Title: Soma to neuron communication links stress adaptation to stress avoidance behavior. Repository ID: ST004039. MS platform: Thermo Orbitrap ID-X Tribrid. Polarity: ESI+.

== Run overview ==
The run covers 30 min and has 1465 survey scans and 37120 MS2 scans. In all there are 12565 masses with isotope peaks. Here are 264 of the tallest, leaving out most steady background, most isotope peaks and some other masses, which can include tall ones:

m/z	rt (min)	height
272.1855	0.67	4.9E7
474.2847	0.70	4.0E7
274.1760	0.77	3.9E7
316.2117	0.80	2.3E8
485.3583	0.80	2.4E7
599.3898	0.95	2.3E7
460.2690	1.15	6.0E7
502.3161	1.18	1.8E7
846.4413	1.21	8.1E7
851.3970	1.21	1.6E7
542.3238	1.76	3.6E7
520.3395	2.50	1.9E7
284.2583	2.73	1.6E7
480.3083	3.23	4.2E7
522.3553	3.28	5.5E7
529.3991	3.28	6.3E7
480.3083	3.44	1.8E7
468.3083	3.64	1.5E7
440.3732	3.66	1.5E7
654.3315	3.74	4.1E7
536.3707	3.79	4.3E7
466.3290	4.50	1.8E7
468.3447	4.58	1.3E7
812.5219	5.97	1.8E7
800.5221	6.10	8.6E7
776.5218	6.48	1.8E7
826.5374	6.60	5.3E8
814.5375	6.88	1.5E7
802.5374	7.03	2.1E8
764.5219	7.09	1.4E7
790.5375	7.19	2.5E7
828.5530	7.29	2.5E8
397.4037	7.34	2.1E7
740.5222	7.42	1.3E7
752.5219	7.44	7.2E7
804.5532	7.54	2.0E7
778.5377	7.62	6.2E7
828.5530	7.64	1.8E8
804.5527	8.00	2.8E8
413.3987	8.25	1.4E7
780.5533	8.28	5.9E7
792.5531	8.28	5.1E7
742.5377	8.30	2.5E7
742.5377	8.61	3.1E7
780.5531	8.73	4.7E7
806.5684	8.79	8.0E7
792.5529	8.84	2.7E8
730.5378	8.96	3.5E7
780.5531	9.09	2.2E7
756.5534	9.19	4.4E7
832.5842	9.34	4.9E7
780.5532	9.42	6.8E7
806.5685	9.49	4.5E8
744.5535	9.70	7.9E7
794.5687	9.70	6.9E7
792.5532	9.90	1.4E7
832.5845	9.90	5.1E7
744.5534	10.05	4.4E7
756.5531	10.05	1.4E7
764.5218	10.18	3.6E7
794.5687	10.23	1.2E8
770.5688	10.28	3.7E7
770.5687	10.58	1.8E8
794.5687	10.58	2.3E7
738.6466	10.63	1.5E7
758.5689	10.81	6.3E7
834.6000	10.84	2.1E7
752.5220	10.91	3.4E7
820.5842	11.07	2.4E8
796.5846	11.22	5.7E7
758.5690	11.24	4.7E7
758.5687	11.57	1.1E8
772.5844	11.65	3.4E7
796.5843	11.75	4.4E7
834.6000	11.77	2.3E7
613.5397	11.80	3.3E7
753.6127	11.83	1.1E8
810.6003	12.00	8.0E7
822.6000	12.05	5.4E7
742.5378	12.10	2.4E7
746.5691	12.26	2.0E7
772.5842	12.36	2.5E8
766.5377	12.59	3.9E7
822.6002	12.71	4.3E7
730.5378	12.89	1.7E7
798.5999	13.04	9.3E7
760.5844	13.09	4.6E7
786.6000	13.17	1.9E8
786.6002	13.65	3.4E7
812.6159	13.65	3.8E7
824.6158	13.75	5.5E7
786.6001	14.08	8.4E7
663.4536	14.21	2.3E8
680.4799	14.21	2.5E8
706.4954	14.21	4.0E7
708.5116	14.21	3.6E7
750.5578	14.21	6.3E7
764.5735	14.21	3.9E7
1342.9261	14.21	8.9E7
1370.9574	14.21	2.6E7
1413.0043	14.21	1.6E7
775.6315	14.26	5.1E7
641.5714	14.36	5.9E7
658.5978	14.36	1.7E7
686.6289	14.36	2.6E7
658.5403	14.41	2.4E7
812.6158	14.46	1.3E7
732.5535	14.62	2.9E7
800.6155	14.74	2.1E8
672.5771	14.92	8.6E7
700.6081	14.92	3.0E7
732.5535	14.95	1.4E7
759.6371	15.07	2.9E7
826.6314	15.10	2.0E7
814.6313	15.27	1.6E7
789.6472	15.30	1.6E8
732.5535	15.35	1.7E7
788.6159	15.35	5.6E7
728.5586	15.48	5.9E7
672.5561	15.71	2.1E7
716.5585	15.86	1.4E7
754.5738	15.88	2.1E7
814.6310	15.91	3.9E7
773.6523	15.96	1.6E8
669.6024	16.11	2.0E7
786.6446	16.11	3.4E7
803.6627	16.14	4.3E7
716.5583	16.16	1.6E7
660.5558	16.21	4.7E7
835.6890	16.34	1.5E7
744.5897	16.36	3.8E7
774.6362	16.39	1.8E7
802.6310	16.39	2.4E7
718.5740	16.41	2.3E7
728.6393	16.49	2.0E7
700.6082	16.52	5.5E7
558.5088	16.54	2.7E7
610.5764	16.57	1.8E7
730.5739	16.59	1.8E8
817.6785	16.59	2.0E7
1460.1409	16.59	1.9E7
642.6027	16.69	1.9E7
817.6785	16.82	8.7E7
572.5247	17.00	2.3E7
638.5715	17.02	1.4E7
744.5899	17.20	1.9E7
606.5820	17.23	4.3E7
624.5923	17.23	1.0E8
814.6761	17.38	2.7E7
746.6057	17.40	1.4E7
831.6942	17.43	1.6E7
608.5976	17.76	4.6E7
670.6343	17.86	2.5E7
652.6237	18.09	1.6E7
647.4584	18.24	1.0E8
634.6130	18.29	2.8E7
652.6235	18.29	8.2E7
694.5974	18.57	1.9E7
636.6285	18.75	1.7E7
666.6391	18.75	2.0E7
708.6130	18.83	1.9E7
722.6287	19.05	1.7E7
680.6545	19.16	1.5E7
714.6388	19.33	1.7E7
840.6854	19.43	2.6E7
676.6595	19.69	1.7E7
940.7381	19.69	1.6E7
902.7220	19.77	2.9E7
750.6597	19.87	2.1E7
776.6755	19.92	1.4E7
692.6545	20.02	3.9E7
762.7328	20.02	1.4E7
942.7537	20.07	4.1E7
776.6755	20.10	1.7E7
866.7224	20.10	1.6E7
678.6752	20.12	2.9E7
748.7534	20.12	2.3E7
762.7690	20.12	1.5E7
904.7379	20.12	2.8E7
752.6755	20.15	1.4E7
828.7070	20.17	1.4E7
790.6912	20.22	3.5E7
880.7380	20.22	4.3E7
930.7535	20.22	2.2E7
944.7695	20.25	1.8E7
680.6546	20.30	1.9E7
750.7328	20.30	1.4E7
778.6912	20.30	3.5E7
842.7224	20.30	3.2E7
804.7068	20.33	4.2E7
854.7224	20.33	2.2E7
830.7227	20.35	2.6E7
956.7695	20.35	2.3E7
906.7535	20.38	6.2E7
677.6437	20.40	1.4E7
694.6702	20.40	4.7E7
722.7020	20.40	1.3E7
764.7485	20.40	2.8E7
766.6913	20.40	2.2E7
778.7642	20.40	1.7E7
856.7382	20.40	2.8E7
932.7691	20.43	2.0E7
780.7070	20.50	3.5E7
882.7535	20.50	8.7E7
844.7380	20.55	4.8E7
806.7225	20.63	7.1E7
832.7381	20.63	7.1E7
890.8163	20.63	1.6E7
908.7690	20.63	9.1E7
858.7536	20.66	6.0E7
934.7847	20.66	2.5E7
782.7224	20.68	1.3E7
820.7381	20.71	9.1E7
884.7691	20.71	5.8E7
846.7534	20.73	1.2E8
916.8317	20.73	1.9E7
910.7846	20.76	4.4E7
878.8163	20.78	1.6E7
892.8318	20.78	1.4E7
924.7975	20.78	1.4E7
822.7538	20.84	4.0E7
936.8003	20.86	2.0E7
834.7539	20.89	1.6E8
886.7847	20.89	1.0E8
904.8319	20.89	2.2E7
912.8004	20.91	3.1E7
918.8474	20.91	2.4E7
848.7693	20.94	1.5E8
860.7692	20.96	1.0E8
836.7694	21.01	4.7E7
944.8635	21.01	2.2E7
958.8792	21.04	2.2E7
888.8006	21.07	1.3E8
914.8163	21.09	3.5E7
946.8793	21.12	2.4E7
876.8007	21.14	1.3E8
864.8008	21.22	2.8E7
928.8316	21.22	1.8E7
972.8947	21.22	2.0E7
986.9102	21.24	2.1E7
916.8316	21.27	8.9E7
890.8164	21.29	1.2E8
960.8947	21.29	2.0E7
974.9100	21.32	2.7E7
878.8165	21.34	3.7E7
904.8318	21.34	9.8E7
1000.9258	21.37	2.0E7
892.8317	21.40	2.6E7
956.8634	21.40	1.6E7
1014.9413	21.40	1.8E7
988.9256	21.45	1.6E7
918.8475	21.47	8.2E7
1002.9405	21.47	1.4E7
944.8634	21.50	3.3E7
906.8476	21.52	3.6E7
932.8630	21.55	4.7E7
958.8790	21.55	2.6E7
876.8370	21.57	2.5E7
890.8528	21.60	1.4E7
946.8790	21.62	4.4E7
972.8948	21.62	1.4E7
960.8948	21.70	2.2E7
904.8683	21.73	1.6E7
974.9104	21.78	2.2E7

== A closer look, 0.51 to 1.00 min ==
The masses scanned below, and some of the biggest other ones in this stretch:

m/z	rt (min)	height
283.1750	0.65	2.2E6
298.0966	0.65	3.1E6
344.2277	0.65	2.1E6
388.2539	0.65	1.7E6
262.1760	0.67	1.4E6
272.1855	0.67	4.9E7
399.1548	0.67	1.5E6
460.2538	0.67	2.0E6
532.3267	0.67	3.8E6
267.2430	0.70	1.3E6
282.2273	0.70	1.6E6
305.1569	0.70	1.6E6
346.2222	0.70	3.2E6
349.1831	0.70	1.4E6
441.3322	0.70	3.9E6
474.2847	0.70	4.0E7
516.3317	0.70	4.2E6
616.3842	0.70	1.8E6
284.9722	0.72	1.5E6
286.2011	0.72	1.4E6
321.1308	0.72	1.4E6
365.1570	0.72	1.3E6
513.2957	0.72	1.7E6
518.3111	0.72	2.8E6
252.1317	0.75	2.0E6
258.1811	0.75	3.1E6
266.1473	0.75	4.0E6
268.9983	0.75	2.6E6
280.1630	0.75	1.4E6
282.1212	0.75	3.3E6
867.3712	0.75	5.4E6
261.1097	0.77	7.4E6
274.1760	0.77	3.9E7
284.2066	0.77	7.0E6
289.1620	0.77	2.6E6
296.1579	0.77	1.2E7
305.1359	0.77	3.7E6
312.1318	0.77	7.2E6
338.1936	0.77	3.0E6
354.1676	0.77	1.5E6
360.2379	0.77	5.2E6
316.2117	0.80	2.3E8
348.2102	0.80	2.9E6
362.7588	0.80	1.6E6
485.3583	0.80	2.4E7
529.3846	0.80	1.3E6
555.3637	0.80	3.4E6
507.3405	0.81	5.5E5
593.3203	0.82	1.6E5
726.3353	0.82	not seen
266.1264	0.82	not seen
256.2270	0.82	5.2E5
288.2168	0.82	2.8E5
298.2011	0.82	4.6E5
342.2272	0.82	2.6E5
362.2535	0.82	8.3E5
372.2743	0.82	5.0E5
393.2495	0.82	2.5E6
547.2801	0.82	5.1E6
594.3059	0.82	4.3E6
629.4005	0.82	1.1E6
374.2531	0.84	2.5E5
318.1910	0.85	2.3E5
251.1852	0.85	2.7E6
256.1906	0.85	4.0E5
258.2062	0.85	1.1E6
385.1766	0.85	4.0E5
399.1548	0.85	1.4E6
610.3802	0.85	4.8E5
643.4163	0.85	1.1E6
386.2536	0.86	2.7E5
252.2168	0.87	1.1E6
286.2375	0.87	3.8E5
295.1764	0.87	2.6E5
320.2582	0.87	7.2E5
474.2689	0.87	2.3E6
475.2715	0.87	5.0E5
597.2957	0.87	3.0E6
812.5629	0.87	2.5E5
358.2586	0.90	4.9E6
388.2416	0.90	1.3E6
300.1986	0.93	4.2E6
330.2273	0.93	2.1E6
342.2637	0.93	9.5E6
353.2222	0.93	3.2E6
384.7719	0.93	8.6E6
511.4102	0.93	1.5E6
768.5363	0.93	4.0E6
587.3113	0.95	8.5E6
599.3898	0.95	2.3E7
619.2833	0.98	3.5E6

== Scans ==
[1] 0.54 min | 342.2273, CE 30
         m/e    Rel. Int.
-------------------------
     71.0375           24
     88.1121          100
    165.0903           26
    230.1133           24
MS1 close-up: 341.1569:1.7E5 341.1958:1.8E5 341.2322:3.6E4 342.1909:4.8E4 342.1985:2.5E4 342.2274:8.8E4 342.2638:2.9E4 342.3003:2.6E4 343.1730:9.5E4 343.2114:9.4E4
Best ion formula, uncertain: C18H32NO5+. The spectrum may be mixed.
Chance of each structure for C18H31NO5 [M+H]+:
- CCOC(=O)C1OC1C(=O)CC(CC(C)C)C(=O)NCCC(C)C, p=0.28
- other, p=0.72
Peak formulas, by exact mass:
- 165.0903 C10H13O2+
- 88.1121 C5H14N+

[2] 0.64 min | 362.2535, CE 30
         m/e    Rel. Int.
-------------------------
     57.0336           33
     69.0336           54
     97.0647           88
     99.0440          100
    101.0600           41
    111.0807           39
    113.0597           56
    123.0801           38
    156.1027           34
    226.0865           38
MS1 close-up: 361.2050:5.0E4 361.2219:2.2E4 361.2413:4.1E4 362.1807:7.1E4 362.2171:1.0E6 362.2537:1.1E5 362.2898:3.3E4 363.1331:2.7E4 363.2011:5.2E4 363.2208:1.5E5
Best ion formula, uncertain: C18H36NO6+. The spectrum may be mixed.
Peak formulas, by exact mass:
- 123.0801 C8H11O+
- 113.0597 C6H9O2+
- 111.0807 C7H11O+
- 101.0600 C5H9O2+
- 99.0440 C5H7O2+
- 97.0647 C6H9O+
- 69.0336 C4H5O+
- 57.0336 C3H5O+

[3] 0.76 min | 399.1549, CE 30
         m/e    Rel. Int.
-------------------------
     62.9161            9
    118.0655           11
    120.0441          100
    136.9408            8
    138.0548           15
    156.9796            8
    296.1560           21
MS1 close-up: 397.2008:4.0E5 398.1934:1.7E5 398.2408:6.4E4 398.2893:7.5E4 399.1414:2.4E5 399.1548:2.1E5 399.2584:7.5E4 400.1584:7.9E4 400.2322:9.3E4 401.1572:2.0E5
Tentatively Nc1ccccc1C(=O)OCC1OC(n2ccc3ccccc32)C(O)C(O)C1O (C21H22N2O6, [M+H]+). A better scan would help confirm this. The spectrum may be mixed.
Chance of each structure for C21H22N2O6 [M+H]+:
- Nc1ccccc1C(=O)OCC1OC(n2ccc3ccccc32)C(O)C(O)C1O, p=0.60
- other, p=0.40
Peak formulas, by exact mass:
- 138.0548 C7H8NO2+
- 120.0441 C7H6NO+
- 118.0655 C8H8N+

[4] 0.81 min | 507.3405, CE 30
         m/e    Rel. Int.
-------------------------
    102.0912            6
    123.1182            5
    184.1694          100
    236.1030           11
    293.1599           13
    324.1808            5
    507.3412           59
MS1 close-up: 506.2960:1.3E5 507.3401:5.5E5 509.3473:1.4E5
Likely formula C26H48N2O6 ([M+Na]+, ion C26H48N2NaO6+). Another ion of the same compound would help confirm this.
Peak formulas, by exact mass:
- 507.3412 C26H48N2NaO6+ precursor
- 324.1808 C17H26NO5+
- 236.1030 C13H16O4+•
- 184.1694 C11H22NO+
- 102.0912 C5H12NO+

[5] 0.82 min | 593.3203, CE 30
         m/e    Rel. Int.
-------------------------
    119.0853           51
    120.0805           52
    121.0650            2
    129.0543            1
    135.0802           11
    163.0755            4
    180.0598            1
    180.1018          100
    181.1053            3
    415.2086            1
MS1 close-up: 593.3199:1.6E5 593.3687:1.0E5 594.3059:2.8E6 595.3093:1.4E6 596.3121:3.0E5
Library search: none. No formula scored well. Low-mass fragments fit 135.0802 C9H11O+, 120.0805 C8H10N+, 119.0853 C9H11+.

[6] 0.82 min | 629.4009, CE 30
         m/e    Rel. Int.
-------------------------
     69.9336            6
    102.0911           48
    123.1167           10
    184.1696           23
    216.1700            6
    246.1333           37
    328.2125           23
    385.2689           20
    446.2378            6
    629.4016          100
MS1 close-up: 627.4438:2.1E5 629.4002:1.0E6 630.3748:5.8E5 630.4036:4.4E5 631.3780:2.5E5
Best ion formula, uncertain: C32H57N2O10+.
Chance of each structure for C32H56N2O10 [M+H]+:
- CC1(C)CC(OC(=O)CCC(=O)OCCOC(=O)CCC(=O)OC2CC(C)(C)N(CCO)C(C)(C)C2)CC(C)(C)N1CCO (in silico), p=0.14
- other, p=0.86
Peak formulas, by exact mass:
- 629.4016 C32H57N2O10+ precursor
- 446.2378 C21H36NO9+
- 385.2689 C20H37N2O5+
- 246.1333 C11H20NO5+
- 184.1696 C11H22NO+
- 123.1167 C9H15+
- 102.0911 C5H12NO+

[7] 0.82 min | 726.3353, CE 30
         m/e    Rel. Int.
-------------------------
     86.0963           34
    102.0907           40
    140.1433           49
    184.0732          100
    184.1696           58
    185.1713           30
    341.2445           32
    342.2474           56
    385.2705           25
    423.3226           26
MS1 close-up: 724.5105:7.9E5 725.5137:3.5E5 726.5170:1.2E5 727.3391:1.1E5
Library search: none. No formula scored well. Low-mass fragments fit 140.1433 C9H18N+, 102.0907 C5H12NO+, 86.0963 C5H12N+.

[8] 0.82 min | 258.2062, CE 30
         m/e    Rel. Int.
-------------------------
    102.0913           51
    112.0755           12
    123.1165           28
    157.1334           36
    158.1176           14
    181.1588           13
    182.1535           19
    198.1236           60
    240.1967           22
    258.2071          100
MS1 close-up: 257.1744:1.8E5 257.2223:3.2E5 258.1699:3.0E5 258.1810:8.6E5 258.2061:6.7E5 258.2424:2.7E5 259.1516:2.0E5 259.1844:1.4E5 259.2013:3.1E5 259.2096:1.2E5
Composition C14H28NO3+; not identified further. The spectrum may be mixed.
Peak formulas, by exact mass:
- 258.2071 C14H28NO3+ precursor
- 182.1535 C11H20NO+ (loss of C3H8O2)
- 181.1588 C12H21O+ (loss of C2H7NO2)
- 158.1176 C8H16NO2+
- 123.1165 C9H15+
- 112.0755 C6H10NO+
- 102.0913 C5H12NO+

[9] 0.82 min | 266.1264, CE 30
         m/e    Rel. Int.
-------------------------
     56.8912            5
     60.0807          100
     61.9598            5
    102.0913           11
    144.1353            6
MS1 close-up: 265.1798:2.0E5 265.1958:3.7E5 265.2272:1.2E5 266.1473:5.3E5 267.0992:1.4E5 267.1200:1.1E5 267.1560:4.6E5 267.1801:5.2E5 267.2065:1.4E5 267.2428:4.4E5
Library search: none. No formula scored well. Low-mass fragments fit 102.0913 C5H12NO+, 60.0807 C3H10N+.

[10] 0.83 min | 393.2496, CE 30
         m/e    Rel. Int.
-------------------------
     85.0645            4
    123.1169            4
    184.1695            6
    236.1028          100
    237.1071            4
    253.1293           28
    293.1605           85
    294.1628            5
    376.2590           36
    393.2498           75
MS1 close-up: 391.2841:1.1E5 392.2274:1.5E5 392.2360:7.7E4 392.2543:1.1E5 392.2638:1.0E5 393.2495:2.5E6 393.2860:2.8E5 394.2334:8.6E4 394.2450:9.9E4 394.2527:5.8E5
Likely formula C20H32N4O4 ([M+H]+, ion C20H33N4O4+).
Peak formulas, by exact mass:
- 393.2498 C20H33N4O4+ precursor
- 293.1605 C14H21N4O3+
- 253.1293 C11H17N4O3+
- 236.1028 C11H14N3O3+
- 184.1695 C11H22NO+
- 123.1169 C9H15+

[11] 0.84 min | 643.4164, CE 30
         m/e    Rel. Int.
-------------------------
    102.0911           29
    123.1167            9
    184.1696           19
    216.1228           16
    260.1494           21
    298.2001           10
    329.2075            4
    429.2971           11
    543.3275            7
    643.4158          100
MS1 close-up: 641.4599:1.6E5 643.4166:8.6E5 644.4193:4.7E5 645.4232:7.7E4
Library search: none. No formula scored well. Low-mass fragments fit 123.1167 C9H15+, 102.0911 C5H12NO+.

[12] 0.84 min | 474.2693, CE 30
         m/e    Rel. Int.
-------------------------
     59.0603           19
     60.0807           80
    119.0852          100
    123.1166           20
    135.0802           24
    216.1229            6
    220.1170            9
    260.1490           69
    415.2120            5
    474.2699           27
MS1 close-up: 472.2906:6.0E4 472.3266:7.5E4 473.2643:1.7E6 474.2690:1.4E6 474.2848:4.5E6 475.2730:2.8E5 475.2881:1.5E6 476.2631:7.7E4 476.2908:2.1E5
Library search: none. No formula scored well. Low-mass fragments fit 135.0802 C9H11O+, 123.1166 C9H15+, 119.0852 C9H11+, 60.0807 C3H10N+, 59.0603 C2H7N2+. The spectrum may be mixed.

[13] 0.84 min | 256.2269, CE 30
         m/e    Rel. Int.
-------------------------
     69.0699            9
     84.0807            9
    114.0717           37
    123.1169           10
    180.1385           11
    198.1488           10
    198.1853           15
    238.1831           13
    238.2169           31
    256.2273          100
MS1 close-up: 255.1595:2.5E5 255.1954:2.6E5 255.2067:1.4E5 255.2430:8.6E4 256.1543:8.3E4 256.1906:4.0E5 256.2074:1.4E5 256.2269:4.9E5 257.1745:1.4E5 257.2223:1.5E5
Best ion formula, uncertain: C15H30NO2+. The spectrum may be mixed.
Peak formulas, by exact mass:
- 256.2273 C15H30NO2+ precursor
- 238.2169 C15H28NO+ (loss of H2O)
- 198.1853 C12H24NO+ (loss of C3H6O)
- 198.1488 C11H20NO2+ (loss of C4H10)
- 123.1169 C9H15+
- 84.0807 C5H10N+
- 69.0699 C5H9+

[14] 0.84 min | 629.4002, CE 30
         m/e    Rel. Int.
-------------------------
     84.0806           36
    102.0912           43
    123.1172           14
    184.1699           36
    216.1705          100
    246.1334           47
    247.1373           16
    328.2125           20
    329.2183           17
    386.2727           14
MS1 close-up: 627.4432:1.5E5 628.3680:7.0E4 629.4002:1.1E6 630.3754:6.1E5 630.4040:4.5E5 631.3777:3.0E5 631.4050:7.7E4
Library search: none. No formula scored well. Low-mass fragments fit 102.0912 C5H12NO+, 84.0806 C5H10N+.

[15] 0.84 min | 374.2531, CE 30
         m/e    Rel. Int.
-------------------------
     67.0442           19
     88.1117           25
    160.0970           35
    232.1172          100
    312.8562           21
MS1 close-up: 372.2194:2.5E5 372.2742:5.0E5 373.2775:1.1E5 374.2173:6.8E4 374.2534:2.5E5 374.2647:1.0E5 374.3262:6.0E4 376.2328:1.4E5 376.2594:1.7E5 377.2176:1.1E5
Best ion formula, uncertain: C19H36NO6+.
Chance of each structure for C19H35NO6 [M+H]+:
- CCC1(OCC(=O)O)CN(C(=O)CCOC(C)(C)CCOC(C)(C)C)C1, p=0.10
- other, p=0.90
Peak formulas, by exact mass:
- 232.1172 C10H18NO5+
- 160.0970 C7H14NO3+
- 88.1117 C5H14N+

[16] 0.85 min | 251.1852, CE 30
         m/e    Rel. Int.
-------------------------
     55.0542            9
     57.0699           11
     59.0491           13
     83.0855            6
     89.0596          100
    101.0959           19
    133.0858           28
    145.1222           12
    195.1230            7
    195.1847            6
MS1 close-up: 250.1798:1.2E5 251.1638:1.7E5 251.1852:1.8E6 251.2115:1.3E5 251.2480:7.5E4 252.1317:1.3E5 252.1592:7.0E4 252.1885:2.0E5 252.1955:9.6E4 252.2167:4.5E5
Level 2: Tetraethyleneglycol monobutyl ether | C12H26O5 | [M+H]+ | CCCCOCCOCCOCCOCCO.
Peak formulas, by exact mass:
- 195.1230 C8H19O5+ (loss of C4H8)
- 145.1222 C8H17O2+
- 133.0858 C6H13O3+
- 101.0959 C6H13O+
- 89.0596 C4H9O2+
- 83.0855 C6H11+
- 59.0491 C3H7O+
- 57.0699 C4H9+
- 55.0542 C4H7+

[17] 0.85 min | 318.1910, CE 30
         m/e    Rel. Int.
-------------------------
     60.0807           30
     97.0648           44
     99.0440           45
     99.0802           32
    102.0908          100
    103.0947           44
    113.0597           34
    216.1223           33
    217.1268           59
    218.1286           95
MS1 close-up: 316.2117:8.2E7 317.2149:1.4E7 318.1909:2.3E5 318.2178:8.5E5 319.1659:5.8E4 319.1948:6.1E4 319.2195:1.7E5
Composition C15H28NO6+; not identified further. A better scan would help confirm this. The spectrum may be mixed.
Peak formulas, by exact mass:
- 216.1223 C10H18NO4+
- 113.0597 C6H9O2+
- 99.0802 C6H11O+
- 99.0440 C5H7O2+
- 97.0648 C6H9O+

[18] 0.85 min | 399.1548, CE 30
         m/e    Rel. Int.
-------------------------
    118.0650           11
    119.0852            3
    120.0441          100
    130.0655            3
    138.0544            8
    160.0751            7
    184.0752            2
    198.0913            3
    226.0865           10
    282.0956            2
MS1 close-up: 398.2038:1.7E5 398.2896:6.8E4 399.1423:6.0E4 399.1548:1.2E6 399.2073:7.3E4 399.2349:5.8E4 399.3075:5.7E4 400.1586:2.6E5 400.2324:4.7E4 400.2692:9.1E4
Tentatively Nc1ccccc1C(=O)OCC1OC(n2ccc3ccccc32)C(O)C(O)C1O (C21H22N2O6, [M+H]+).
Chance of each structure for C21H22N2O6 [M+H]+:
- Nc1ccccc1C(=O)OCC1OC(n2ccc3ccccc32)C(O)C(O)C1O, p=0.66
- other, p=0.34
Peak formulas, by exact mass:
- 226.0865 C14H12NO2+
- 160.0751 C10H10NO+
- 138.0544 C7H8NO2+
- 120.0441 C7H6NO+
- 118.0650 C8H8N+

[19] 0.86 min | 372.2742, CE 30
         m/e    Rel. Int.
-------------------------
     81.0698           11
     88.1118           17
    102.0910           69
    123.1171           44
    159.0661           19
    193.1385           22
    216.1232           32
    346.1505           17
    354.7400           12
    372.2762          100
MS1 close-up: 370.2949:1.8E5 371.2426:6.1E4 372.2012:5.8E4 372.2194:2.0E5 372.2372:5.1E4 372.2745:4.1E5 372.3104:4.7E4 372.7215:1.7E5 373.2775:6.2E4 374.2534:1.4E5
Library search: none. No formula scored well. Low-mass fragments fit 159.0661 C8H7N4+, 102.0910 C5H12NO+, 88.1118 C5H14N+, 81.0698 C6H9+. The spectrum may be mixed.

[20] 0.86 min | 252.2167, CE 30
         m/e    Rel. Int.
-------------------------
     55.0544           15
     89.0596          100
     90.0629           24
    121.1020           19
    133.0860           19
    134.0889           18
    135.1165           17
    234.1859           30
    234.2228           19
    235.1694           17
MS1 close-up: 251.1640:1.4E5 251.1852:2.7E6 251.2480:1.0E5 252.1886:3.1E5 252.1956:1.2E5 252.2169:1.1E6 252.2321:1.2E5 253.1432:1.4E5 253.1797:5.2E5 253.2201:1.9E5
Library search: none. No formula scored well.

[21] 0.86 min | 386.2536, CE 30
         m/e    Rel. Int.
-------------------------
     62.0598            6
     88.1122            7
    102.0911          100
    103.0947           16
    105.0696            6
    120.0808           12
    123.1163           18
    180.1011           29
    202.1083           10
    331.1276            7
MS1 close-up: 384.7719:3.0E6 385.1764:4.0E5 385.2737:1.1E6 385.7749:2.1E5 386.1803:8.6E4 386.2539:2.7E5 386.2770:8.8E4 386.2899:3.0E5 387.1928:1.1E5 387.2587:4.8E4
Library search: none. Tentative formulas, best first: C20H36NO6+ 0.83. If C20H36NO6+: assigned product ions: 180.1011 C10H14NO2+, 123.1163 C9H15+, 105.0696 C8H9+. The spectrum may be mixed.

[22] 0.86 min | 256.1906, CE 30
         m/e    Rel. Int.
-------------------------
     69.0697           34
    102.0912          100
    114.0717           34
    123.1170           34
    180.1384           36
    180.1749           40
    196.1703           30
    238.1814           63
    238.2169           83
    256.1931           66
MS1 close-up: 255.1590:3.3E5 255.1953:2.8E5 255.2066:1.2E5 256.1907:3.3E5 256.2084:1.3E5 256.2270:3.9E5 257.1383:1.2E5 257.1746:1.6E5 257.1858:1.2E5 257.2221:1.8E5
Best ion formula, uncertain: C14H26NO3+. The spectrum may be mixed.
Peak formulas, by exact mass:
- 256.1931 C14H26NO3+ precursor
- 180.1749 C12H22N+ (loss of C2H4O3)
- 180.1384 C11H18NO+ (loss of C3H8O2)
- 123.1170 C9H15+
- 102.0912 C5H12NO+
- 69.0697 C5H9+

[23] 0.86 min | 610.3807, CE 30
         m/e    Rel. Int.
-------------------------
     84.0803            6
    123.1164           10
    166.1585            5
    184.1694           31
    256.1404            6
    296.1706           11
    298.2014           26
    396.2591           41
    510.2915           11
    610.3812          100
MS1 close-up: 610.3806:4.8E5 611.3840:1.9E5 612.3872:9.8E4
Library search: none. No formula scored well. Low-mass fragments fit 166.1585 C11H20N+, 123.1164 C9H15+, 84.0803 C5H10N+.

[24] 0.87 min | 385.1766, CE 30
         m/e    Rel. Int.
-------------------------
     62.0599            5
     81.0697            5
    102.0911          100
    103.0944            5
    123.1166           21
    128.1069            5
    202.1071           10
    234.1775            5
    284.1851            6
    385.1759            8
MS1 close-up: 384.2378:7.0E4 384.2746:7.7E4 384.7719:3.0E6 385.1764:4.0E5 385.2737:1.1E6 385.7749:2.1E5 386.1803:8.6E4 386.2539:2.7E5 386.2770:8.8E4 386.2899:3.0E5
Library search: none. Tentative formulas, best first: C16H30N2NaO5S+ 0.14. Low-mass fragments fit 123.1166 C9H15+, 102.0911 C5H12NO+, 62.0599 C2H8NO+. The spectrum may be mixed.

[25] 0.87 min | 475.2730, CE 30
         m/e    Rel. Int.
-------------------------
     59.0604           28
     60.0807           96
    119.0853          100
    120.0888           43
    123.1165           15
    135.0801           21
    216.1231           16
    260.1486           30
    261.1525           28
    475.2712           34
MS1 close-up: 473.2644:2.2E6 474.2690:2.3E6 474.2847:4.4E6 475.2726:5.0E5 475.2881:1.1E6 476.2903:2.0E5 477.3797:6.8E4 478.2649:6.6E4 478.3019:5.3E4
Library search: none. No formula scored well. Low-mass fragments fit 135.0801 C9H11O+, 123.1165 C9H15+, 119.0853 C9H11+, 60.0807 C3H10N+, 59.0604 C2H7N2+. The spectrum may be mixed.

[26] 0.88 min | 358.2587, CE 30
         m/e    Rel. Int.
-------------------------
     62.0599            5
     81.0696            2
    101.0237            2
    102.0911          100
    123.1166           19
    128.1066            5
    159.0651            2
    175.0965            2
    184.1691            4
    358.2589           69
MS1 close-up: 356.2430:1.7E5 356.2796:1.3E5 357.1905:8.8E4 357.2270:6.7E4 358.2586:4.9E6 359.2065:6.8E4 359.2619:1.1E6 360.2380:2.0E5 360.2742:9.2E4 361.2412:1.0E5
Best ion formula, uncertain: C19H36NO5+.
Chance of each structure for C19H35NO5 [M+H]+:
- CCCCOC(=O)CCC(=O)OC1CC(C)(C)N(CCO)C(C)(C)C1 (in silico), p=0.12
- other, p=0.88
Peak formulas, by exact mass:
- 358.2589 C19H36NO5+ precursor
- 128.1066 C7H14NO+
- 123.1166 C9H15+
- 102.0911 C5H12NO+
- 62.0599 C2H8NO+

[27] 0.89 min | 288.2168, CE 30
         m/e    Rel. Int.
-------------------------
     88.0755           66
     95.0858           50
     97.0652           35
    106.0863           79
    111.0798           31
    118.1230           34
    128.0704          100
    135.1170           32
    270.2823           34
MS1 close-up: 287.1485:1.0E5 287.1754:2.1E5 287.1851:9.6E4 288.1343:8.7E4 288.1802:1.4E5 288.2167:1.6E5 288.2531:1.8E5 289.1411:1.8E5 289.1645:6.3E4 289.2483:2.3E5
Composition C15H30NO4+; not identified further.
Peak formulas, by exact mass:
- 135.1170 C10H15+
- 128.0704 C6H10NO2+
- 118.1230 C6H16NO+
- 111.0798 C7H11O+
- 106.0863 C4H12NO2+
- 97.0652 C6H9O+
- 95.0858 C7H11+
- 88.0755 C4H10NO+

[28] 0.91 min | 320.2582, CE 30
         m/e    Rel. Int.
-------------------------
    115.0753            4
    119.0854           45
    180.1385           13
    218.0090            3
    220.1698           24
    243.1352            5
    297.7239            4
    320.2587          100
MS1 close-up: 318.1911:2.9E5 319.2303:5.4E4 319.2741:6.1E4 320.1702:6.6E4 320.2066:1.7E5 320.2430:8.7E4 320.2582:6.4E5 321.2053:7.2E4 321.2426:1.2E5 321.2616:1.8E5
Likely formula C20H33NO2 ([M+H]+, ion C20H34NO2+).
Peak formulas, by exact mass:
- 320.2587 C20H34NO2+ precursor
- 220.1698 C14H22NO+
- 180.1385 C11H18NO+
- 119.0854 C9H11+
- 115.0753 C6H11O2+

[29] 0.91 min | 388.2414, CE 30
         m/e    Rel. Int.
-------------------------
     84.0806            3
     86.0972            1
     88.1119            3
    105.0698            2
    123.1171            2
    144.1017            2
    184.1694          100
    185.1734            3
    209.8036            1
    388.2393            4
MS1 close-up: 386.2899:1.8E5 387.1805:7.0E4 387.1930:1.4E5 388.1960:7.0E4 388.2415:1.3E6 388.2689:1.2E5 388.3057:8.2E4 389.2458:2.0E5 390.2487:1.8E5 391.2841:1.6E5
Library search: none. Tentative formulas, best first: C22H34N3OS+ 0.51. If right, neutral C22H33N3OS, [M+H]+.

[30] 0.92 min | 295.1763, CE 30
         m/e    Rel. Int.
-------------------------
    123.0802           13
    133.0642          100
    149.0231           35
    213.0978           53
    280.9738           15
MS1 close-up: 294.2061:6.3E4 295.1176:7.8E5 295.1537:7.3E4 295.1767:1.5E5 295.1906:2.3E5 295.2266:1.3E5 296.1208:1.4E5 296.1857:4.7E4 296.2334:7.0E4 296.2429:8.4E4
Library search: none. Tentative formulas, best first: C14H23N4O3+ 0.63. If right, neutral C14H22N4O3, [M+H]+. If C14H23N4O3+: assigned ions: 213.0978 C8H13N4O3+, 149.0231 C8H5O3+, 133.0642 C9H9O+, 123.0802 C8H11O+. The spectrum may be mixed.

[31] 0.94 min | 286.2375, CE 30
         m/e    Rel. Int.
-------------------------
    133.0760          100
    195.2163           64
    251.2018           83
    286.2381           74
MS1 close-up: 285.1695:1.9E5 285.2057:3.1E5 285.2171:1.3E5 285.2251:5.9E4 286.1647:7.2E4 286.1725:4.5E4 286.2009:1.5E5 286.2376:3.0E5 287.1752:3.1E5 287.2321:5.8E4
Best ion formula, uncertain: C16H32NO3+. A better scan would help confirm this.

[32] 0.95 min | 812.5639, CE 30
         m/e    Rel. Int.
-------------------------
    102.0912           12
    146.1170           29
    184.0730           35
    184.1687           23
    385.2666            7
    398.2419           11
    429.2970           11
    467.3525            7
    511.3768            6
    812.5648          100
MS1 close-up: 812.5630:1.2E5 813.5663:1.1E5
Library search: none. No formula scored well. Low-mass fragments fit 146.1170 C7H16NO2+, 102.0912 C5H12NO+.

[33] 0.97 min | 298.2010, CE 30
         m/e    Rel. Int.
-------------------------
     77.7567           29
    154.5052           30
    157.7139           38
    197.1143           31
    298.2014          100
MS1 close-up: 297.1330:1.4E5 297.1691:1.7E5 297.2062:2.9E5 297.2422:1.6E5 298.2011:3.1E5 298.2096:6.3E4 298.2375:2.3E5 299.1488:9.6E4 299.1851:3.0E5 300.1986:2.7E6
Best ion formula, uncertain: C16H28NO4+. A better scan would help confirm this. Some main peaks are unassigned, so the spectrum may be mixed. The spectrum may be mixed.

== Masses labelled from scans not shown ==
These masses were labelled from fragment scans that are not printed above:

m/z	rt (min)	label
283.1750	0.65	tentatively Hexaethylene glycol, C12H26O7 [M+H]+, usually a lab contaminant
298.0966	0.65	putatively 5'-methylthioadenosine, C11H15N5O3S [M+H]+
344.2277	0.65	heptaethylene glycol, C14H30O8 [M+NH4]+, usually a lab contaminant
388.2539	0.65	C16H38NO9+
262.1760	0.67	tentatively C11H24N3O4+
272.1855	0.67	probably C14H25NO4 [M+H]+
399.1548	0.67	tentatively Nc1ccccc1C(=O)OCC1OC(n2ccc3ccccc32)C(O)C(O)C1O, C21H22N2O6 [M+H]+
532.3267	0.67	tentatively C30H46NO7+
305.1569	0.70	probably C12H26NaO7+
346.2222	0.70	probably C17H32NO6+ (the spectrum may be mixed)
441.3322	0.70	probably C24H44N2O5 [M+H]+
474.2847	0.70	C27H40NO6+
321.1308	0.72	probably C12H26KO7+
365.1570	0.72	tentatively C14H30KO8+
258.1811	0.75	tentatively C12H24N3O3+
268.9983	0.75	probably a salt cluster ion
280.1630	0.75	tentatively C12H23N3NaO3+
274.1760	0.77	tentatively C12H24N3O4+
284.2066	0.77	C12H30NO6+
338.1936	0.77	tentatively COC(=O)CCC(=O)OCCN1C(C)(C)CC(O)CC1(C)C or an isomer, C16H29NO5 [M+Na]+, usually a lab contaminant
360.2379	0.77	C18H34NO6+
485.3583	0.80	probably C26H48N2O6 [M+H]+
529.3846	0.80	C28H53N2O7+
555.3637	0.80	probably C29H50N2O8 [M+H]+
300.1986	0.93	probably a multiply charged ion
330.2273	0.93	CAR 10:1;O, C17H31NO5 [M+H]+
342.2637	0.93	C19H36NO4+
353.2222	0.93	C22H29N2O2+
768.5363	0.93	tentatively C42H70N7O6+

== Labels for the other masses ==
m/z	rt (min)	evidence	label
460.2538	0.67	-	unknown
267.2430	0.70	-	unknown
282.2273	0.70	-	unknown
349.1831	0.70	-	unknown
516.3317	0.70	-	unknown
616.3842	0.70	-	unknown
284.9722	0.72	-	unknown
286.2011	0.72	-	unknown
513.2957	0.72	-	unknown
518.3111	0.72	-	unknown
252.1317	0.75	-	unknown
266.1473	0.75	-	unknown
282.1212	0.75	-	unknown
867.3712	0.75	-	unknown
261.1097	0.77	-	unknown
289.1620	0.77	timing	probably [M+Na]+ of the molecule that gives 284.2066 (C12H26O6)
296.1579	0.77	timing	probably [M+Na]+ of the molecule that gives 274.1760 (tentatively C12H23N3O4)
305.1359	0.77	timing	probably [M+K]+ of the molecule that gives 284.2066 (C12H26O6)
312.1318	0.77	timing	probably [M+K]+ of the molecule that gives 274.1760 (tentatively C12H23N3O4)
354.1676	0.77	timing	probably [M+K]+ of the molecule that gives 338.1936 (tentatively COC(=O)CCC(=O)OCCN1C(C)(C)CC(O)CC1(C)C or an isomer), usually a lab contaminant
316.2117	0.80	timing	probably [M+H]+ of the molecule that gives 338.1936 (tentatively COC(=O)CCC(=O)OCCN1C(C)(C)CC(O)CC1(C)C or an isomer), usually a lab contaminant
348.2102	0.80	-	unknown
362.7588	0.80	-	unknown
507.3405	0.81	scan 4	probably C26H48N2O6 [M+Na]+
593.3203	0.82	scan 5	unknown
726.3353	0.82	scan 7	unknown
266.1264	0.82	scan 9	unknown
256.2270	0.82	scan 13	tentatively C15H30NO2+ (the spectrum may be mixed)
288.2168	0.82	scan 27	C15H30NO4+
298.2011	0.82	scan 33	tentatively C16H28NO4+ (the spectrum may be mixed)
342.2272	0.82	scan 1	tentatively C18H32NO5+ (the spectrum may be mixed)
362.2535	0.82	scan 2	tentatively C18H36NO6+ (the spectrum may be mixed)
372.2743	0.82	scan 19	unknown
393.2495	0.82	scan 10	probably C20H32N4O4 [M+H]+
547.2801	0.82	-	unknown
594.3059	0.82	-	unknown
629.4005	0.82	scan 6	tentatively C32H57N2O10+
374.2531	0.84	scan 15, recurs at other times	tentatively C19H36NO6+ (perhaps background, or a peak's tail)
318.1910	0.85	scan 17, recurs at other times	probably C15H28NO6+ (the spectrum may be mixed) (perhaps background, or a peak's tail)
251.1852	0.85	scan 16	putatively Tetraethyleneglycol monobutyl ether, C12H26O5 [M+H]+, usually a lab contaminant
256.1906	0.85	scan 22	tentatively C14H26NO3+ (the spectrum may be mixed)
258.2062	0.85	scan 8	C14H28NO3+ (the spectrum may be mixed)
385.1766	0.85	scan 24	unknown
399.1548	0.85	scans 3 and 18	tentatively Nc1ccccc1C(=O)OCC1OC(n2ccc3ccccc32)C(O)C(O)C1O, C21H22N2O6 [M+H]+ (the spectrum may be mixed)
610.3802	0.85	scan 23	unknown
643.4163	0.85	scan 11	unknown
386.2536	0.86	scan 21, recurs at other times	unknown (perhaps background, or a peak's tail)
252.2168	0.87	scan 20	unknown
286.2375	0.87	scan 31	tentatively C16H32NO3+
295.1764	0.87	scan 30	unknown
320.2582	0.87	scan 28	probably C20H33NO2 [M+H]+
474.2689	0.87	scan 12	unknown
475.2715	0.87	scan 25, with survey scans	probably an isotope peak of 474.2689
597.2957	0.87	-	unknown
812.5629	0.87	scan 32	unknown
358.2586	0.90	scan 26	tentatively C19H36NO5+
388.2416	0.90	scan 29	unknown
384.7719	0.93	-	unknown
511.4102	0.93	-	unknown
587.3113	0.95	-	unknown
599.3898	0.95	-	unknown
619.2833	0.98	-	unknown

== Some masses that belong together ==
- At 0.77 min, 3 masses probably come from one molecule, tentatively COC(=O)CCC(=O)OCCN1C(C)(C)CC(O)CC1(C)C or an isomer (C16H29NO5), usually a lab contaminant: 338.1936 [M+Na]+, 316.2117 [M+H]+ and 354.1676 [M+K]+.
- At 0.77 min, 3 masses probably come from one molecule, C12H23N3O4: 274.1760 [M+H]+, 296.1579 [M+Na]+ and 312.1318 [M+K]+.
- At 0.77 min, 3 masses probably come from one molecule, C12H26O6: 284.2066 [M+NH4]+, 289.1620 [M+Na]+ and 305.1359 [M+K]+.